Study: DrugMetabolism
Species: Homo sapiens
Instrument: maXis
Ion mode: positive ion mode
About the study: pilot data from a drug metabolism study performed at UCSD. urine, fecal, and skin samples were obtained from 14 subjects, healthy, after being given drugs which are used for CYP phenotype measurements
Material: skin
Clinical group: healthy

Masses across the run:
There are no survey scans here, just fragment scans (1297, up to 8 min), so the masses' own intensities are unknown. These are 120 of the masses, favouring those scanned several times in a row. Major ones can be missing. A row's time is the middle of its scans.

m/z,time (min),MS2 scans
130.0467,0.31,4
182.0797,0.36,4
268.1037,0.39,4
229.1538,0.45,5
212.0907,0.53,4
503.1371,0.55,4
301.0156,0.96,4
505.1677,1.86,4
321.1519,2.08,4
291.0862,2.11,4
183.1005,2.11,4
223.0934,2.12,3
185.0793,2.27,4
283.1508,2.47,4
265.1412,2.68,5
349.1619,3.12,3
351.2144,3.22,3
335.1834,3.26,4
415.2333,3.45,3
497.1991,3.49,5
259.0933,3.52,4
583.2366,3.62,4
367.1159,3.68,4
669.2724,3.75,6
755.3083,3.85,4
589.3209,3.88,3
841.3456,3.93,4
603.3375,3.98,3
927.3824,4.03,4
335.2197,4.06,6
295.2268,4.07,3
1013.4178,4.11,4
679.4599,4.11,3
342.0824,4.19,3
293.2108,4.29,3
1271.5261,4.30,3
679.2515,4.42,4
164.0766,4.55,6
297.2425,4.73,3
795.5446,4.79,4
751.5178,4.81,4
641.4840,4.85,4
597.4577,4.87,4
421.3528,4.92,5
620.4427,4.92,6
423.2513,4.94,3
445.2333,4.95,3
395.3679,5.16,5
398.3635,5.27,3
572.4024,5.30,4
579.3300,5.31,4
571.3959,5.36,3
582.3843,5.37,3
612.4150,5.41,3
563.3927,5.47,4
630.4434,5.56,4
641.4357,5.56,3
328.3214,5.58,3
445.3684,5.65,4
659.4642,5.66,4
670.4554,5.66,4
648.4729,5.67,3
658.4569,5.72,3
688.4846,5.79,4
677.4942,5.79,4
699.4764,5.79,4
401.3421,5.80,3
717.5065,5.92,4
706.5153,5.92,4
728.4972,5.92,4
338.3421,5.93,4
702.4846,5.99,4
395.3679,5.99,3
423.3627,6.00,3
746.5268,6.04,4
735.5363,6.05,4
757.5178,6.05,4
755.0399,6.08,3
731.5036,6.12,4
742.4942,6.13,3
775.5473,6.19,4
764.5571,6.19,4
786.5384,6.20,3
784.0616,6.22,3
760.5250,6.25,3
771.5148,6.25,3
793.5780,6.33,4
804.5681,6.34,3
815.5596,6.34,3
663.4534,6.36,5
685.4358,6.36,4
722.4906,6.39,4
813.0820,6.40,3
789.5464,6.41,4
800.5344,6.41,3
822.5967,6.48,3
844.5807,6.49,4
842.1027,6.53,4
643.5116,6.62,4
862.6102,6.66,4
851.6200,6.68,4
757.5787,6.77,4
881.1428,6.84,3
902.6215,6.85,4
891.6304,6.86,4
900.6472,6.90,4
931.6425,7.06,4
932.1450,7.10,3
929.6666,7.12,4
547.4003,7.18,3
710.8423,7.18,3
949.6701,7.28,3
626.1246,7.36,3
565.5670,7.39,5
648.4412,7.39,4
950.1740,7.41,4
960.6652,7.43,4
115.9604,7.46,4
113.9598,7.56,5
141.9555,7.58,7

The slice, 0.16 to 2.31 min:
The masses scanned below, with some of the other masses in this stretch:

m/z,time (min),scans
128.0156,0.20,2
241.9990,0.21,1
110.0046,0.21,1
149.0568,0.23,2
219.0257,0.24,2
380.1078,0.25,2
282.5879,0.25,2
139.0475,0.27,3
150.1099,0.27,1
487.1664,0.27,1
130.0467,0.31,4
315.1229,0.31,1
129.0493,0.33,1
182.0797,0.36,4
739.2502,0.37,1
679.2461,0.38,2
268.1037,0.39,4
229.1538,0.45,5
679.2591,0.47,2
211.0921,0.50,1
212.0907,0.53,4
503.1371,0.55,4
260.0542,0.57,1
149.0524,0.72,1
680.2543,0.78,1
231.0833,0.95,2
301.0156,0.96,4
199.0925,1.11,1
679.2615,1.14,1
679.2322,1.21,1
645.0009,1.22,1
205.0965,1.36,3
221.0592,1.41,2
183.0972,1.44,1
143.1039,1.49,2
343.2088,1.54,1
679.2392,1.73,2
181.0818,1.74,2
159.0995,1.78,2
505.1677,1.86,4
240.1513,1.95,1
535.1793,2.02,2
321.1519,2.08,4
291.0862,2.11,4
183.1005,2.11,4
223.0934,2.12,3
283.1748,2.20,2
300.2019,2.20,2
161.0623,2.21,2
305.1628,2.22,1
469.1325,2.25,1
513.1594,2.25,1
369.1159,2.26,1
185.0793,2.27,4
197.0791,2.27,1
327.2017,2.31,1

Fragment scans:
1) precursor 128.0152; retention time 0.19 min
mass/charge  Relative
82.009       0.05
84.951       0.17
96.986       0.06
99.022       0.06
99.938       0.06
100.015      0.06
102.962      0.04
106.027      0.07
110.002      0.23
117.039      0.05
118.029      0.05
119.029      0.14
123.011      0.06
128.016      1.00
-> Composition C5H6NOS+; not identified further. A better scan would help confirm this.

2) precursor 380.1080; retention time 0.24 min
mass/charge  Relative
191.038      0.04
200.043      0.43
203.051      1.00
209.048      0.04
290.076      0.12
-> Precursor loses C6H12O6 to 200.043. Tentative formulas, best first: C16H18N3O8+, score 0.45. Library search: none.

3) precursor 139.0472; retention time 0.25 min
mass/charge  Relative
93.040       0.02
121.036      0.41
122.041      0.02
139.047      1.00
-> Best ion formula, uncertain: C4H8N2NaO2+. Estimated probability 0.60.
Fragment ions: 139.047 C4H8N2NaO2+ precursor | 121.036 C4H6N2NaO+ (loss of H2O) | 93.040 C3H6N2Na+ (loss of CH2O2)

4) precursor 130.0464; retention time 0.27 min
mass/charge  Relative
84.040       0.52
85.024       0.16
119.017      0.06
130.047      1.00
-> Composition C3H9NNaO3+; not identified further. A better scan would help confirm this.

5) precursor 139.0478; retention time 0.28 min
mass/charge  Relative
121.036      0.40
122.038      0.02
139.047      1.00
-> Composition C4H8N2NaO2+; not identified further. A better scan would help confirm this. Estimated probability 0.97.
Fragment ions: 139.047 C4H8N2NaO2+ precursor | 121.036 C4H6N2NaO+ (loss of H2O)

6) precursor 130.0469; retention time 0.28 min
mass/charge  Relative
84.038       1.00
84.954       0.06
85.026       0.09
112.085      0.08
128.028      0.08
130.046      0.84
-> Composition C3H9NNaO3+; not identified further. A better scan would help confirm this.

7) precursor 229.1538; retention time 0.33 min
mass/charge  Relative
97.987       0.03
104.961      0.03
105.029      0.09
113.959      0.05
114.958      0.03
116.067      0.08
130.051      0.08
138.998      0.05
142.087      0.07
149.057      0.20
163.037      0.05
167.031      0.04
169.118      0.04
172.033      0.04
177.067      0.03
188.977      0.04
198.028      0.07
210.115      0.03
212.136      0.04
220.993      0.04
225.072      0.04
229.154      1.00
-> Best ion formula, uncertain: C11H21N2O3+. The call may need more than this one scan.

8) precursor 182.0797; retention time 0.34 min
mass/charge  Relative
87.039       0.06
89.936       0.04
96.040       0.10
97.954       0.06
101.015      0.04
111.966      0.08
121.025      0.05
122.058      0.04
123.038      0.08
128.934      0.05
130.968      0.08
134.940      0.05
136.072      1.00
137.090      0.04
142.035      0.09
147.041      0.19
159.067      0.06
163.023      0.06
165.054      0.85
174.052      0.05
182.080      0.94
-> Composition C9H12NO3+; not identified further. A better scan would help confirm this.

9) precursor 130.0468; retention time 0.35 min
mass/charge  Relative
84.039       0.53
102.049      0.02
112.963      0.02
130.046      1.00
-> Composition C3H9NNaO3+; not identified further. A better scan would help confirm this.

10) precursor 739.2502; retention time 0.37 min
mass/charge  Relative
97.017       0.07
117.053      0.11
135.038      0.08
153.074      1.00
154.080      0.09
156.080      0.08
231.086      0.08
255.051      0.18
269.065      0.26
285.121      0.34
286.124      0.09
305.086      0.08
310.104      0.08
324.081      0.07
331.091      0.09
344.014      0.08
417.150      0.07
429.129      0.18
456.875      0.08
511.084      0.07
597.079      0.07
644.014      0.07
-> Low-mass fragments fit 156.080 C11H10N+, 117.053 C5H9O3+. Formula: undetermined. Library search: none.

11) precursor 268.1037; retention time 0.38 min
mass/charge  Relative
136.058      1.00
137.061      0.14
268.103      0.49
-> [M+H]+ of C10H13N5O4; a weak lead is Adenosine, Nc1ncnc2c1ncn2C1OC(CO)C(O)C1O or something close to it. A better scan would help confirm this. Estimated probability 0.61.
Candidates for C10H13N5O4 [M+H]+, with the chance of each: Adenosine, Nc1ncnc2c1ncn2C1OC(CO)C(O)C1O, p=0.30 | other, p=0.70

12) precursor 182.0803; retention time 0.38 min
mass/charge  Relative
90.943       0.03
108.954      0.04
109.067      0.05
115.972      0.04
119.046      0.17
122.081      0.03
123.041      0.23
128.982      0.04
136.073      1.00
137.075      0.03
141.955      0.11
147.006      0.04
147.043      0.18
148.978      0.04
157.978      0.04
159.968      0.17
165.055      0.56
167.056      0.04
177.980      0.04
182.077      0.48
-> Composition C9H12NO3+; not identified further. A better scan would help confirm this.

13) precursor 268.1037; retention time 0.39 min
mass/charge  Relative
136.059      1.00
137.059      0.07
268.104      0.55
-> [M+H]+ of C10H13N5O4, probably Adenosine, Nc1ncnc2c1ncn2C1OC(CO)C(O)C1O. Estimated probability 0.82. Class: Purine nucleosides.
Fragment ions: 268.104 C10H14N5O4+ precursor | 136.059 C4H10NO4+ (loss of C6H4N4)
Candidates for C10H13N5O4 [M+H]+, with the chance of each: Adenosine, Nc1ncnc2c1ncn2C1OC(CO)C(O)C1O, p=0.82 | other, p=0.18

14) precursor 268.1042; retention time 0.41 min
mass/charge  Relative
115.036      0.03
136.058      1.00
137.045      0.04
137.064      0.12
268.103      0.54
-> Ion C10H14N5O4+, likely [M+H]+ of C10H13N5O4; structure open. A better scan would help confirm this. Estimated probability 0.85.
Fragment ions: 268.103 C10H14N5O4+ precursor | 137.045 C5H5N4O+ (loss of C5H9NO3)
Candidates for C10H13N5O4 [M+H]+, with the chance of each: Adenosine, Nc1ncnc2c1ncn2C1OC(CO)C(O)C1O, p=0.14 | 2-(hydroxymethyl)-5-(2-imino-1H-purin-9-yl)oxolane-3,4-diol, N=c1nc2c(c[nH]1)ncn2C1OC(CO)C(O)C1O, p=0.03 | other, p=0.83

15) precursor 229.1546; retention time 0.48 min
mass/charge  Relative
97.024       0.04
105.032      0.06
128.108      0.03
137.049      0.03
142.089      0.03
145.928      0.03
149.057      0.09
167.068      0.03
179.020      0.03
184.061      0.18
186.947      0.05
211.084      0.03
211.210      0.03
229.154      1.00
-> Best ion formula, uncertain: C11H21N2O3+. The call may need more than this one scan.

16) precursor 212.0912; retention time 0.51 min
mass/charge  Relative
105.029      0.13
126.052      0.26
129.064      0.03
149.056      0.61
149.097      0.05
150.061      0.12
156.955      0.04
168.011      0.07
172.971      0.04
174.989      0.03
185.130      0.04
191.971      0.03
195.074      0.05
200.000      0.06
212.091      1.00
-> Ion C10H14NO4+, likely [M+NH4]+ of C10H10O4; structure open.

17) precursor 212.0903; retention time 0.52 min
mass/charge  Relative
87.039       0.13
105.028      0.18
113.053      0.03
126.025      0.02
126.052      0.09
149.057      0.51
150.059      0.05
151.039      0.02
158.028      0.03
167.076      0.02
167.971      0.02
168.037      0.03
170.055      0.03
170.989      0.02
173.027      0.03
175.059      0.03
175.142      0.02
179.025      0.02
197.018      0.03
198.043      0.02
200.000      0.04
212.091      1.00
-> Ion C10H14NO4+, likely [M+NH4]+ of C10H10O4; structure open.

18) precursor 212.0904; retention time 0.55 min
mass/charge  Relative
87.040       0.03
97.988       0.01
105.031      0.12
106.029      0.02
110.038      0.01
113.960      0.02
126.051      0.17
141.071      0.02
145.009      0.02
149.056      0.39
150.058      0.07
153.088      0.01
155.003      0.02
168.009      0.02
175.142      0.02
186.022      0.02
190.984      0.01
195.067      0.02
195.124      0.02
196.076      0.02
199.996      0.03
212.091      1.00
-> Ion C10H14NO4+, likely [M+NH4]+ of C10H10O4; structure open.

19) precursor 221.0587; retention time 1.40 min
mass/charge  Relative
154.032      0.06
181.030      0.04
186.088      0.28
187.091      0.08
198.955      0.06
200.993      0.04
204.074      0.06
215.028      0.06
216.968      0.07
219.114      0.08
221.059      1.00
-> Composition C10H10ClN4+; not identified further. A better scan would help confirm this.

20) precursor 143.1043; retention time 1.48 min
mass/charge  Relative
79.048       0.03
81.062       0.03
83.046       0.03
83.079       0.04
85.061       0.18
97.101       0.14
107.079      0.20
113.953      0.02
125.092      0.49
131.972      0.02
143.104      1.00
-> Best ion formula, uncertain: C6H16NaO2+. Another ion of the same compound would help confirm this.

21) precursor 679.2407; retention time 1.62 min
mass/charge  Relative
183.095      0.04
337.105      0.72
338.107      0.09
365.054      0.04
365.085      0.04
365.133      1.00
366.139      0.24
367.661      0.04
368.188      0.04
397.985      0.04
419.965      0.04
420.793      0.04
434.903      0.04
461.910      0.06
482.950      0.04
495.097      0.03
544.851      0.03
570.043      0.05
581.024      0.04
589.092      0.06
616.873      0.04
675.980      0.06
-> Best ion formula, uncertain: C35H35N8O5S+. A better scan would help confirm this. Estimated probability 0.62.
Candidates for C35H34N8O5S [M+H]+, with the chance of each: [C-]#[N+]C(=Cc1cc2c(s1)-c1ccc(N(C)CCOC(=O)NCc3ccc(COc4nc(N)nc5nc[nH]c45)cc3)cc1C2(C)C)C(=O)OC, p=0.09 | COC(=O)C(C#N)=Cc1cc2c(s1)-c1ccc(N(C)CCOC(=O)NCc3ccc(COc4nc(N)nc5nc[nH]c45)cc3)cc1C2(C)C, p=0.04 | other, p=0.87

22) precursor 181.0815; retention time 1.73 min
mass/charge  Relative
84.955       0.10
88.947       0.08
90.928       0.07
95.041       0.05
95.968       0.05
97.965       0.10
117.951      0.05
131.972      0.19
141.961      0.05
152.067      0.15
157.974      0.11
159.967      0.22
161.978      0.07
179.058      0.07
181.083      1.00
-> Reads as inorganic or metal-containing ion. A better scan would help confirm this. Estimated probability 0.62.

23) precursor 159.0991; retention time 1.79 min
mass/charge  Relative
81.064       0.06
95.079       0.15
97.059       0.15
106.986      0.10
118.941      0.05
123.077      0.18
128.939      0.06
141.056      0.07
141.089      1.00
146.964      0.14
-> Best ion formula, uncertain: C6H16NaO3+. Another ion of the same compound would help confirm this. Estimated probability 0.66.
Fragment ions: 141.089 C6H14NaO2+ (loss of H2O)

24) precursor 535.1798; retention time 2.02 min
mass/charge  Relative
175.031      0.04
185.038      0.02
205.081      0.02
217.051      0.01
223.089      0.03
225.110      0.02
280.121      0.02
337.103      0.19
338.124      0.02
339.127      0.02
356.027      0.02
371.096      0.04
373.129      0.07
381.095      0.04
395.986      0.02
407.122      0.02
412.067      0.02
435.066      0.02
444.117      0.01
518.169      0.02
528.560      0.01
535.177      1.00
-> Best ion formula, uncertain: C25H26F3N4O6+. Estimated probability 0.57.

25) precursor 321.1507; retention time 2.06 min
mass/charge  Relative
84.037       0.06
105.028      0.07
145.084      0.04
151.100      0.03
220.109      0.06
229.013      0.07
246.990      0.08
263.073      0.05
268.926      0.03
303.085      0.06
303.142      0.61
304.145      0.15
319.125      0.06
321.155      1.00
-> Formula: undetermined. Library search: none.

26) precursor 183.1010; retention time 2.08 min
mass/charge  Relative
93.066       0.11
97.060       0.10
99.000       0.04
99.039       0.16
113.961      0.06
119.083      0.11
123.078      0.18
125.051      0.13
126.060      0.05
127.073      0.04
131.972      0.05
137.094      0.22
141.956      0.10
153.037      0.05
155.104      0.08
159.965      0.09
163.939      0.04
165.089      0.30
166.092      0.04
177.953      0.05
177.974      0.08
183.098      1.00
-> Precursor loses H2O to 165.089, C2H4O2 to 123.078. Formula: undetermined. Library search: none.

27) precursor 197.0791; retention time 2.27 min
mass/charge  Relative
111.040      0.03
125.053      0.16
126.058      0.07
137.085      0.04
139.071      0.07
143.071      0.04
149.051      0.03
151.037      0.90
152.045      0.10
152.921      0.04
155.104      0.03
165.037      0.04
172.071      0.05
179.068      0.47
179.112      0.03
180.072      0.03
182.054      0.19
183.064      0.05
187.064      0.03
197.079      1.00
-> Ion C10H13O4+, likely [M+H]+ of C10H12O4; structure open. Estimated probability 0.93.
Fragment ions: 197.079 C10H13O4+ precursor | 183.064 C9H11O4+ (loss of CH2) | 179.068 C10H11O3+ (loss of H2O) | 151.037 C8H7O3+ (loss of C2H6O)
Candidates for C10H12O4 [M+H]+, with the chance of each: beta-Hydroxypropiovanillone, COc1cc(C(=O)CCO)ccc1O, p=0.34 | Ethyl vanillate, CCOC(=O)c1ccc(O)c(OC)c1, p=0.05 | 2,4'-dihydroxy-3'-methoxypropiophenone, COc1cc(C(=O)C(C)O)ccc1O, p=0.03 | other, p=0.58

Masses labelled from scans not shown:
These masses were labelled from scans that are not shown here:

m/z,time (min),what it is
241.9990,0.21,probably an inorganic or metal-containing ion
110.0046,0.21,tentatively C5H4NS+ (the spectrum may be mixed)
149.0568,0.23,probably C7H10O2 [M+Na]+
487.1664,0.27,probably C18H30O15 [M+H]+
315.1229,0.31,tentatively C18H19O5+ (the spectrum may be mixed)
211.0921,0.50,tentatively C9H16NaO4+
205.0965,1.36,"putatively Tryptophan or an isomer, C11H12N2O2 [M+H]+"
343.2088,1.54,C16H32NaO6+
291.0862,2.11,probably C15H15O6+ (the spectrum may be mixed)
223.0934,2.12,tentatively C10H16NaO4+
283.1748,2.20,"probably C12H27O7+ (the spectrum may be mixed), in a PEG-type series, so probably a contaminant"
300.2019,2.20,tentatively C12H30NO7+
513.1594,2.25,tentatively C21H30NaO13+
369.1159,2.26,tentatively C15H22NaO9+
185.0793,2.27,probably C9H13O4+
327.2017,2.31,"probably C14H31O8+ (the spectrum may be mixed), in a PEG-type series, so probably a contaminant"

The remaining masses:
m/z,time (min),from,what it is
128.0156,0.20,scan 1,probably C5H6NOS+
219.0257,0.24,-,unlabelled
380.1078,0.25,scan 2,unlabelled
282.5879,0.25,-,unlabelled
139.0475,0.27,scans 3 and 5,tentatively C4H8N2NaO2+
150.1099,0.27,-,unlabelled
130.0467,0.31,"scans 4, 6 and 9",probably C3H9NNaO3+
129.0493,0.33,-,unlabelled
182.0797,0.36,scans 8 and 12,probably C9H12NO3+
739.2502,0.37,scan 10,unlabelled
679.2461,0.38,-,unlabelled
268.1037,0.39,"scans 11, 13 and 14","likely Adenosine, C10H13N5O4 [M+H]+"
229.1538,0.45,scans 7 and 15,tentatively C11H21N2O3+
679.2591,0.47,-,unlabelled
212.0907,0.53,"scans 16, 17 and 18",probably C10H10O4 [M+NH4]+
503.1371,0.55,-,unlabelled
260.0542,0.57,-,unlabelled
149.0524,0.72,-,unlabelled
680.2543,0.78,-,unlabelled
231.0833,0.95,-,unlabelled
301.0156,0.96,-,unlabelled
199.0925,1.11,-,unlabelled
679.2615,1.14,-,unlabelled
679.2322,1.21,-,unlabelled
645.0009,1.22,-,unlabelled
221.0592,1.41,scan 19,probably C10H10ClN4+
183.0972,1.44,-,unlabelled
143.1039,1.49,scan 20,tentatively C6H16NaO2+
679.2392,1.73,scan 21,tentatively C35H35N8O5S+
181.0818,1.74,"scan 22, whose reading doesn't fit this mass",unlabelled
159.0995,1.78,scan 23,tentatively C6H16NaO3+
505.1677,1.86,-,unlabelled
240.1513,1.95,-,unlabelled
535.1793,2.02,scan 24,tentatively C25H26F3N4O6+
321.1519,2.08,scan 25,unlabelled
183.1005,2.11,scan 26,unlabelled
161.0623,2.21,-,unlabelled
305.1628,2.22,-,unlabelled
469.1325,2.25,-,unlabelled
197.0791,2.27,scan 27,probably C10H12O4 [M+H]+